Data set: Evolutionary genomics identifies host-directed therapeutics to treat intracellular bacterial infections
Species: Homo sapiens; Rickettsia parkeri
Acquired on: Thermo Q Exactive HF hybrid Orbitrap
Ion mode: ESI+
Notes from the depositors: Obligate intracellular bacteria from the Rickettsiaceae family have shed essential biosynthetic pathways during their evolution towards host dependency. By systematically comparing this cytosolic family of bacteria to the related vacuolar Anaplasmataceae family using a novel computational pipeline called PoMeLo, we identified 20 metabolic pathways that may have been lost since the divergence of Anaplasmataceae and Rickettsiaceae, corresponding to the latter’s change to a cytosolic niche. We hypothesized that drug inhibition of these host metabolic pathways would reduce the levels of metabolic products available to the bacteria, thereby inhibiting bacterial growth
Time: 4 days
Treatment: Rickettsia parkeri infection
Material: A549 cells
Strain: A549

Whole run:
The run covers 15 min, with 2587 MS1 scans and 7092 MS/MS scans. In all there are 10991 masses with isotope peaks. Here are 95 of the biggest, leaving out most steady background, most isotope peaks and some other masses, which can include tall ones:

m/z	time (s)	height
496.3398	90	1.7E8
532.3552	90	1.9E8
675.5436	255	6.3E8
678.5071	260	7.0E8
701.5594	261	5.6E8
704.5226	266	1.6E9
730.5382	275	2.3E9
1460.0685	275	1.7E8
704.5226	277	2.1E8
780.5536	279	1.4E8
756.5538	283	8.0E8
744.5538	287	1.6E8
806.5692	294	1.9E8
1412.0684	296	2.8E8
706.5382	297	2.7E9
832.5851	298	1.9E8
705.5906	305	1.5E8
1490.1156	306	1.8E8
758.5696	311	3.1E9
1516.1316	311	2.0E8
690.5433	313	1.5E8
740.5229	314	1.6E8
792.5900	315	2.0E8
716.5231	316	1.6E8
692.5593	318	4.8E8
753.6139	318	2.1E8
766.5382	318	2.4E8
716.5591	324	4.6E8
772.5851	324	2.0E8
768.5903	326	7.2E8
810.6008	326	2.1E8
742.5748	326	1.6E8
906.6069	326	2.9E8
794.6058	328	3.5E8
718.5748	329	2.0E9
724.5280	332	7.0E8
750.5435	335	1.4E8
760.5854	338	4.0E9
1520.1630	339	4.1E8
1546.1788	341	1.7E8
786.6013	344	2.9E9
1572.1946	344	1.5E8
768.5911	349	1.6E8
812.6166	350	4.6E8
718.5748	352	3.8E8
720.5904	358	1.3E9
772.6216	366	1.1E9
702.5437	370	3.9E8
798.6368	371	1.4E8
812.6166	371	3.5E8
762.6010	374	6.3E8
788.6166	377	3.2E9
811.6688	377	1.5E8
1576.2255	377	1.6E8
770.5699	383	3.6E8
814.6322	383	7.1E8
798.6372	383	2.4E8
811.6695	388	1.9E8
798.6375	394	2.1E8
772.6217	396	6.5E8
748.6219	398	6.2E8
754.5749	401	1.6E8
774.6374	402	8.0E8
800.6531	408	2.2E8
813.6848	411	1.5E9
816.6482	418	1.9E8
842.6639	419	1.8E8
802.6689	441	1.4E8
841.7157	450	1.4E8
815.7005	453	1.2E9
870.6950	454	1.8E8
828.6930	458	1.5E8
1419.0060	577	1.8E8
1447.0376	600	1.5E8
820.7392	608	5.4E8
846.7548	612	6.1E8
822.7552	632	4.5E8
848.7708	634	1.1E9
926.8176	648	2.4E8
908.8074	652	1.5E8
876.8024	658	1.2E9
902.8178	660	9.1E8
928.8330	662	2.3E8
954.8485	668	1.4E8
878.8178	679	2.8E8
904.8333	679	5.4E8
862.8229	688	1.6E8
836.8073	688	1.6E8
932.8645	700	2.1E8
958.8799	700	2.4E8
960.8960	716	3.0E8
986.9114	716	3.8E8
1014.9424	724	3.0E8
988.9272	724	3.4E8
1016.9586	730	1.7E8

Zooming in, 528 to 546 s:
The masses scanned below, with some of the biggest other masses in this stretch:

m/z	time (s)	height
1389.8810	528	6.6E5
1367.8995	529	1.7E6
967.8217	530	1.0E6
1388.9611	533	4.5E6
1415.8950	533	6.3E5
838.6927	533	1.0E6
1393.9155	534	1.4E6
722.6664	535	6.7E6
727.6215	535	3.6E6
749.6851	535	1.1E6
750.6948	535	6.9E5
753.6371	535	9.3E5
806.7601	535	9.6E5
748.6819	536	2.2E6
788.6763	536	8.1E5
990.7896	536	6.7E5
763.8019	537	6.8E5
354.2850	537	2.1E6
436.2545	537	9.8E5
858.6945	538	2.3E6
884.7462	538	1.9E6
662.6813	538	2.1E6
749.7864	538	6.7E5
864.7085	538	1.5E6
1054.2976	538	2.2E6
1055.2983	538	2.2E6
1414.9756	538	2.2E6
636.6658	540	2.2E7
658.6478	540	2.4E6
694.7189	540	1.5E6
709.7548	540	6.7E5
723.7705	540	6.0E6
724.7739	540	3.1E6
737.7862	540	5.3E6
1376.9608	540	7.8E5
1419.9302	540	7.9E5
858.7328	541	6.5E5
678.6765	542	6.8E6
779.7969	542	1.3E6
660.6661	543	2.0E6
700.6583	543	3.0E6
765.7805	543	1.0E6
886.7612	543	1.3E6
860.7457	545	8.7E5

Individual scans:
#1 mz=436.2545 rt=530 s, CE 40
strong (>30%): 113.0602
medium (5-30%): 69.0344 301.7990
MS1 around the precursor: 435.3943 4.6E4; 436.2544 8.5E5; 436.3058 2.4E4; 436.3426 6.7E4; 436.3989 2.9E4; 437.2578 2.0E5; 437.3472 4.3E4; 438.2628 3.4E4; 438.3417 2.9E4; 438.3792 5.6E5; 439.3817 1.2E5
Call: Ion C20H38NO9+, likely [M+NH4]+ of C20H34O9; structure open.
Peak formulas, by exact mass: 69.0344: C4H5O+ | 113.0602: C6H9O2+
Candidates for C20H34O9 [M+NH4]+, with the chance of each: C=C(C)C(=O)OCCOCCOCCOCCOCCOCCOC(=O)C(=C)C: 0.56 | not listed: 0.44

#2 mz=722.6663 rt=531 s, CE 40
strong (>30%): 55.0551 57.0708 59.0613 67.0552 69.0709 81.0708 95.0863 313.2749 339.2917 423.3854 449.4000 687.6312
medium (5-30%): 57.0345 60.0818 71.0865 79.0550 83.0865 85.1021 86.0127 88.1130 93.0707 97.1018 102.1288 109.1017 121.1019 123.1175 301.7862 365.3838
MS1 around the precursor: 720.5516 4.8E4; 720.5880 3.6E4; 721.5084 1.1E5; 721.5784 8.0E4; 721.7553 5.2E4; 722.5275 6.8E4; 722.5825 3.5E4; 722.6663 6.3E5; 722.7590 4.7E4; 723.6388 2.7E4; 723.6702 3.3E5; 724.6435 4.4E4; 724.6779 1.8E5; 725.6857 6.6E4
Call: The ion is C45H88NO5+. Likely class: Glycerolipids.
Peak formulas, by exact mass: 55.0551: C4H7+ | 57.0345: C3H5O+ | 57.0708: C4H9+ | 67.0552: C5H7+ | 69.0709: C5H9+ | 71.0865: C5H11+ | 79.0550: C6H7+ | 81.0708: C6H9+ | 83.0865: C6H11+ | 85.1021: C6H13+ | 93.0707: C7H9+ | 95.0863: C7H11+ | 97.1018: C7H13+ | 109.1017: C8H13+ | 121.1019: C9H13+ | 123.1175: C9H15+ | 313.2749: C19H37O3+ | 339.2917: C21H39O3+ | 423.3854: C27H51O3+ | 687.6312: C45H83O4+

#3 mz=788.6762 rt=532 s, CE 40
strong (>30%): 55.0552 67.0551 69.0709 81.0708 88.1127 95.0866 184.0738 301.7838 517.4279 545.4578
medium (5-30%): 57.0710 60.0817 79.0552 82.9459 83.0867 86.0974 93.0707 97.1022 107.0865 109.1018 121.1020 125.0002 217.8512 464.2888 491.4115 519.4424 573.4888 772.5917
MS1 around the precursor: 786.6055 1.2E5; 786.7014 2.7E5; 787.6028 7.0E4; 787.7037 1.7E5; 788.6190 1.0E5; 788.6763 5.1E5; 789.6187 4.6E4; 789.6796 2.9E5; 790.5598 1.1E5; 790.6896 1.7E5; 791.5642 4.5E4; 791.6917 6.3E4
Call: Formula only (level 4): ion C49H90NO6+; adduct uncertain.
Peak formulas, by exact mass: 55.0552: C4H7+ | 57.0710: C4H9+ | 60.0817: C3H10N+ | 67.0551: C5H7+ | 69.0709: C5H9+ | 79.0552: C6H7+ | 81.0708: C6H9+ | 83.0867: C6H11+ | 86.0974: C5H12N+ | 88.1127: C5H14N+ | 93.0707: C7H9+ | 95.0866: C7H11+ | 97.1022: C7H13+ | 107.0865: C8H11+ | 109.1018: C8H13+ | 121.1020: C9H13+ | 491.4115: C31H55O4+ | 517.4279: C33H57O4+ | 519.4424: C33H59O4+

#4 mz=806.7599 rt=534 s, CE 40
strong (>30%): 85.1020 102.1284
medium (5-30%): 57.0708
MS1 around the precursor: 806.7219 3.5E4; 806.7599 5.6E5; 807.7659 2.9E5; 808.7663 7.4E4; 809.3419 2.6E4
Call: Ion formula probably C51H100NO5+.
Peak formulas, by exact mass: 57.0708: C4H9+ | 85.1020: C6H13+

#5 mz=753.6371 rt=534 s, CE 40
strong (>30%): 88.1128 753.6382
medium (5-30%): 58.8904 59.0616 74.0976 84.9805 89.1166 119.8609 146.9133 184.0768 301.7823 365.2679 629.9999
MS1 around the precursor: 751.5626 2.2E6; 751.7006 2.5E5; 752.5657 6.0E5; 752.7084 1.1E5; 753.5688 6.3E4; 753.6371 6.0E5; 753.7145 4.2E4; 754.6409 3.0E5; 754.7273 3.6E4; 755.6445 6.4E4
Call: The ion is C47H86NaO5+. This ion alone may not settle the call. Some main peaks are unassigned, so the spectrum may be mixed.

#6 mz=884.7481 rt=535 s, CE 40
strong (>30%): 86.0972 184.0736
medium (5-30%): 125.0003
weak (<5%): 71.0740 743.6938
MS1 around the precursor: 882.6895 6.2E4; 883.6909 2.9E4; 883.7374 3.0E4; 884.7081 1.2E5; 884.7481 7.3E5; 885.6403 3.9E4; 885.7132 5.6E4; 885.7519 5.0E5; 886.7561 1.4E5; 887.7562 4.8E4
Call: Lipid: PC O-44:2 (C52H102NO7P, [M+H]+).
Peak formulas, by exact mass: 86.0972: C5H12N+ | 125.0003: C2H6O4P+ | 184.0736: C5H15NO4P+ | 743.6938: C49H91O4+

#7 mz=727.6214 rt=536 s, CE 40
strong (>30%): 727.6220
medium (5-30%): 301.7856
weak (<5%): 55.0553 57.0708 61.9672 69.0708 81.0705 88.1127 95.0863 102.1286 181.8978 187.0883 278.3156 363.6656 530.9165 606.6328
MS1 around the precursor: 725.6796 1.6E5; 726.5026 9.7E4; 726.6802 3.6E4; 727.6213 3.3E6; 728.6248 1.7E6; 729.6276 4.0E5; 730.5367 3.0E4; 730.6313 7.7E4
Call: The ion is C45H84NaO5+. This ion alone may not settle the call.

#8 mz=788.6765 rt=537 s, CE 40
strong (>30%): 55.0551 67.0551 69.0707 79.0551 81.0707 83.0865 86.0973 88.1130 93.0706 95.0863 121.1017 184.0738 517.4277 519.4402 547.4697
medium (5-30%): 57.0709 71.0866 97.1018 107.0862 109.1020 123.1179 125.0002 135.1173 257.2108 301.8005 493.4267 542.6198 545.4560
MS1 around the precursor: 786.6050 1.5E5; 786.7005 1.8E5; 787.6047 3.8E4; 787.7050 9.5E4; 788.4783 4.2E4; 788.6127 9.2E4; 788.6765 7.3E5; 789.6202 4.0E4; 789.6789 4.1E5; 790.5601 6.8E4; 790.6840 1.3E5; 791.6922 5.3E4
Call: Low-mass fragments fit 135.1173 C10H15+, 123.1179 C9H15+, 121.1017 C9H13+, 109.1020 C8H13+, 107.0862 C8H11+, 97.1018 C7H13+, 95.0863 C7H11+, 93.0706 C7H9+, 88.1130 C5H14N+, 86.0973 C5H12N+, 83.0865 C6H11+, 81.0707 C6H9+, 79.0551 C6H7+, 69.0707 C5H9+, 67.0551 C5H7+, 55.0551 C4H7+. No confident formula. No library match.

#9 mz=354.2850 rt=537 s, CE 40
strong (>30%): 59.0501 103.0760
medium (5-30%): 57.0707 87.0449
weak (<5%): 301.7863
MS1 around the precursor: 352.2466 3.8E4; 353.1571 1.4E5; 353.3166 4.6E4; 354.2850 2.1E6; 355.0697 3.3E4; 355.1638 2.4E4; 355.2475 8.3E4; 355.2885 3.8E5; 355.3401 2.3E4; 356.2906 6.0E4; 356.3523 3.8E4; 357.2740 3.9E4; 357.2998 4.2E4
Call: Ion C17H40NO6+, likely [M+NH4]+ of C17H36O6; structure open. Likely class: Organooxygen compounds.
Peak formulas, by exact mass: 57.0707: C4H9+ | 59.0501: C3H7O+ | 87.0449: C4H7O2+ | 103.0760: C5H11O2+
Candidates for C17H36O6 [M+NH4]+, with the chance of each: CCCCOCCOCCOCOCCOCCOCCCC: 0.38 | not listed: 0.62

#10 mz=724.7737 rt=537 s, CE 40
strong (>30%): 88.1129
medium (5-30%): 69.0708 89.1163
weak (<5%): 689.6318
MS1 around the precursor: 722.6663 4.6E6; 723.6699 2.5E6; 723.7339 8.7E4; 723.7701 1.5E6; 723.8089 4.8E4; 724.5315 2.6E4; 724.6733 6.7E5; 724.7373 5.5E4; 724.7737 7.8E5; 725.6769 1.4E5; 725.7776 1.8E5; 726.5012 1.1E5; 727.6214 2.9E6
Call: Low-mass fragments fit 88.1129 C5H14N+, 69.0708 C5H9+. No confident formula. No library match.

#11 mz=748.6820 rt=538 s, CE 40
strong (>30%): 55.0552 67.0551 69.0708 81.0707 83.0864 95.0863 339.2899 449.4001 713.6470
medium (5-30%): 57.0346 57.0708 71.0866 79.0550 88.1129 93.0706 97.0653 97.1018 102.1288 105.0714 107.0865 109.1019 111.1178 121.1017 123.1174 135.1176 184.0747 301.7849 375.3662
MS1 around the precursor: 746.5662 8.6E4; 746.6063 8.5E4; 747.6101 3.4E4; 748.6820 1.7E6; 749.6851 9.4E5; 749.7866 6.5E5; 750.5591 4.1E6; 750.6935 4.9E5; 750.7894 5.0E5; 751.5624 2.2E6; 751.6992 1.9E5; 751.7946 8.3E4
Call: The fragments point to diacylglycerol: DG 18:1_26:2, C47H86O5, [M+NH4]+. Double-bond positions are not determined.
Peak formulas, by exact mass: 55.0552: C4H7+ | 57.0346: C3H5O+ | 57.0708: C4H9+ | 67.0551: C5H7+ | 69.0708: C5H9+ | 71.0866: C5H11+ | 79.0550: C6H7+ | 81.0707: C6H9+ | 83.0864: C6H11+ | 88.1129: C5H14N+ | 93.0706: C7H9+ | 95.0863: C7H11+ | 97.0653: C6H9O+ | 97.1018: C7H13+ | 102.1288: C6H16N+ | 105.0714: C8H9+ | 107.0865: C8H11+ | 109.1019: C8H13+ | 111.1178: C8H15+ | 121.1017: C9H13+ | 123.1174: C9H15+ | 135.1176: C10H15+ | 713.6470: C47H85O4+

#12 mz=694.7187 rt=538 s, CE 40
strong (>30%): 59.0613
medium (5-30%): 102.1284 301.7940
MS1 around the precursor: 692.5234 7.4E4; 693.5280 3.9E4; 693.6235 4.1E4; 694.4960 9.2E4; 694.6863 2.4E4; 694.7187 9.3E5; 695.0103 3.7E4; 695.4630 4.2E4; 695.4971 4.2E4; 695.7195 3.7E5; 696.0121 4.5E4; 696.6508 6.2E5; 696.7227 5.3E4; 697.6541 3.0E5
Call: Formula candidates: C44H92N3O2+ 0.61. If C44H92N3O2+: peaks explained: 102.1284 C6H16N+, 59.0613 C2H7N2+. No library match.

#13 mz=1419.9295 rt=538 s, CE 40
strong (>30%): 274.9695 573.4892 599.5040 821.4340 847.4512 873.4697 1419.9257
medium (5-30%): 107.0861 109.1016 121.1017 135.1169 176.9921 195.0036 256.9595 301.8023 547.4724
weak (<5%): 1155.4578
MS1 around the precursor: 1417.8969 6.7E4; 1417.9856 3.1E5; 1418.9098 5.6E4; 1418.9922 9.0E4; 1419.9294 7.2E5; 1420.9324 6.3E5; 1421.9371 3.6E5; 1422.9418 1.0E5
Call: Ion formula probably C77H138NaO17P2+. Some main peaks are unassigned, so the spectrum may be mixed.

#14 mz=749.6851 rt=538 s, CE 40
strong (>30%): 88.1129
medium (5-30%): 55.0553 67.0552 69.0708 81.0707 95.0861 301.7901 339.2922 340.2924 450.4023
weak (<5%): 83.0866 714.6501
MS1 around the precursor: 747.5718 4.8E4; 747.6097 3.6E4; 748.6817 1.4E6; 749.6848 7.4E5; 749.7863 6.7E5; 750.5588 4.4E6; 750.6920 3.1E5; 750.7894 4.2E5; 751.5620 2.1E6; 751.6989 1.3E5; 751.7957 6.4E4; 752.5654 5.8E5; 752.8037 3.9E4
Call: The ion is C47H90NO5+. Likely class: Glycerolipids. The selected precursor is its M+1 isotope peak.

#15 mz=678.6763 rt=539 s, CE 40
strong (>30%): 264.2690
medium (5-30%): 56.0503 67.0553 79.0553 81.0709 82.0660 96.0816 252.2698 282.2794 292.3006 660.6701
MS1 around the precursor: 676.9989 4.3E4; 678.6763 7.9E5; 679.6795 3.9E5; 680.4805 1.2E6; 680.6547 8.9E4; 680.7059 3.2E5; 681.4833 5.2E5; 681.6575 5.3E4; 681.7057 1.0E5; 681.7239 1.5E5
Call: ceramide; Cer 18:1;O2/26:0; C44H87NO3; [M+H]+.
Peak formulas, by exact mass: 56.0503: C3H6N+ | 67.0553: C5H7+ | 79.0553: C6H7+ | 81.0709: C6H9+ | 82.0660: C5H8N+ | 96.0816: C6H10N+ | 252.2698: C17H34N+ | 660.6701: C44H86NO2+

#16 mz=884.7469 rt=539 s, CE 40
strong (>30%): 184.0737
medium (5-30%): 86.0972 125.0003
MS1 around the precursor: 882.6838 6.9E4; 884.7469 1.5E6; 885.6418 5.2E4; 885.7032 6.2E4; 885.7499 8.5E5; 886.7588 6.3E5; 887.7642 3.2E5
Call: [M+H]+ of PC O-44:2, C52H102NO7P (rule-based lipid annotation). Only the total of carbons and double bonds is known.
Peak formulas, by exact mass: 86.0972: C5H12N+ | 125.0003: C2H6O4P+ | 184.0737: C5H15NO4P+

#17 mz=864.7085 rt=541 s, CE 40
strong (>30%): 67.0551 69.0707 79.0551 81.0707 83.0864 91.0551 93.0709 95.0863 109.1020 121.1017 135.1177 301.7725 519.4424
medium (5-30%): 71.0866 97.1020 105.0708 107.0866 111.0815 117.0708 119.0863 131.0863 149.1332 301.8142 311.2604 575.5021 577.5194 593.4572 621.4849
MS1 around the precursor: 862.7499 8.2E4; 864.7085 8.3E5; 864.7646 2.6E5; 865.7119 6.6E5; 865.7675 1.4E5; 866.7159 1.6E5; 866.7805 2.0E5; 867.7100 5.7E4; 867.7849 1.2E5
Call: Ion formula probably C55H94NO6+.
Peak formulas, by exact mass: 67.0551: C5H7+ | 69.0707: C5H9+ | 71.0866: C5H11+ | 79.0551: C6H7+ | 81.0707: C6H9+ | 83.0864: C6H11+ | 91.0551: C7H7+ | 93.0709: C7H9+ | 95.0863: C7H11+ | 97.1020: C7H13+ | 105.0708: C8H9+ | 107.0866: C8H11+ | 109.1020: C8H13+ | 111.0815: C7H11O+ | 117.0708: C9H9+ | 119.0863: C9H11+ | 121.1017: C9H13+ | 131.0863: C10H11+ | 135.1177: C10H15+ | 149.1332: C11H17+ | 311.2604: C19H35O3+ | 519.4424: C33H59O4+

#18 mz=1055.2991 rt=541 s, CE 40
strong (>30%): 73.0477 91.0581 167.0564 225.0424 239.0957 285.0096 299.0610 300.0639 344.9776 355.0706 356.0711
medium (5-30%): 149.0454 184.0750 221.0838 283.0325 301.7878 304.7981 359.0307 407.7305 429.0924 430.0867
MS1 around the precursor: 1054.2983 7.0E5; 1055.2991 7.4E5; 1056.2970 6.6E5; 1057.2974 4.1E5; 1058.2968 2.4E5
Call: Reads as siloxane background ion.

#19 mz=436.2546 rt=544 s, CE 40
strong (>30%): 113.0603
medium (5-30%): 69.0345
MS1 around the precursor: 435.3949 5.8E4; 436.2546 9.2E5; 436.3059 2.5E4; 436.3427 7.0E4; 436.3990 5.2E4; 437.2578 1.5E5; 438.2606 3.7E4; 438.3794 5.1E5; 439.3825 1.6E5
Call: Ion C20H38NO9+, likely [M+NH4]+ of C20H34O9; structure open. Likely class: Carboxylic acids and derivatives.
Peak formulas, by exact mass: 69.0345: C4H5O+ | 113.0603: C6H9O2+
Candidates for C20H34O9 [M+NH4]+, with the chance of each: C=C(C)C(=O)OCCOCCOCCOCCOCCOCCOC(=O)C(=C)C: 0.56 | not listed: 0.44

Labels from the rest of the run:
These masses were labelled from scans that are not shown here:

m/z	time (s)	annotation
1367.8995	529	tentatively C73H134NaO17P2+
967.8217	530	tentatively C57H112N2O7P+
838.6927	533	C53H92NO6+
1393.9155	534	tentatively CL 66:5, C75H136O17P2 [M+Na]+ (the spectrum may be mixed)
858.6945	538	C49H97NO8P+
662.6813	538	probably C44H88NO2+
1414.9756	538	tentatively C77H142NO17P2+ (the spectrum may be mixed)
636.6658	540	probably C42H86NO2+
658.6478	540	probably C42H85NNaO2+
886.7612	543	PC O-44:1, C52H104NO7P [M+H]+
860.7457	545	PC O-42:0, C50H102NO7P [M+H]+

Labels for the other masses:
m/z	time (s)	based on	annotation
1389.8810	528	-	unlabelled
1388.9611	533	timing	probably [M+NH4]+ of the molecule that gives 1393.9155 (tentatively CL 66:5)
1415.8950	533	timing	probably [M+2Na-H]+ of the molecule that gives 1393.9155 (tentatively CL 66:5)
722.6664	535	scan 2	C45H88NO5+
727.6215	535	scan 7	probably C45H84NaO5+
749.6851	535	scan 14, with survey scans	probably an isotope peak of 748.6819
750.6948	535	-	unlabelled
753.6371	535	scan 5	probably C47H86NaO5+ (the spectrum may be mixed)
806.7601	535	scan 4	tentatively C51H100NO5+
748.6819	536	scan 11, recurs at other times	DG 18:1_26:2, C47H86O5 [M+NH4]+ (perhaps background, or a peak's tail)
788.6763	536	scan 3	C49H90NO6+
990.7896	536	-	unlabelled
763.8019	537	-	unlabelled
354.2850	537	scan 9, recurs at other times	probably C17H36O6 [M+NH4]+ (perhaps background, or a peak's tail)
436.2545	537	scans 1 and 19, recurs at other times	probably C20H34O9 [M+NH4]+ (perhaps background, or a peak's tail)
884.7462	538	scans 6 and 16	PC O-44:2, C52H102NO7P [M+H]+
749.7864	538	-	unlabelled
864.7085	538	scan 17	tentatively C55H94NO6+
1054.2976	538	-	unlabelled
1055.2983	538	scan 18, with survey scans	probably an isotope peak of 1054.2976
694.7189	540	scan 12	unlabelled
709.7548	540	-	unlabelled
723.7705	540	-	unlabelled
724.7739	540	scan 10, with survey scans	probably an isotope peak of 723.7705
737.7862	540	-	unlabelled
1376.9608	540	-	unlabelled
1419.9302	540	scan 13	tentatively C77H138NaO17P2+ (the spectrum may be mixed)
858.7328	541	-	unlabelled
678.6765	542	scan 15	Cer 18:1;O2/26:0, C44H87NO3 [M+H]+
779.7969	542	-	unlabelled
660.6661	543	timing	probably [M+H-H2O]+ of the molecule that gives 678.6765 (Cer 18:1;O2/26:0)
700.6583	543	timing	probably [M+Na]+ of the molecule that gives 678.6765 (Cer 18:1;O2/26:0)
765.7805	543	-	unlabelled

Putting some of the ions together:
- At 534 s, 3 masses probably come from one molecule, tentatively CL 66:5 (C75H136O17P2): 1393.9155 [M+Na]+, 1388.9611 [M+NH4]+ and 1415.8950 [M+2Na-H]+.
- At 542 s, 3 masses probably come from one molecule, Cer 18:1;O2/26:0 (C44H87NO3): 678.6765 [M+H]+, 700.6583 [M+Na]+ and 660.6661 [M+H-H2O]+.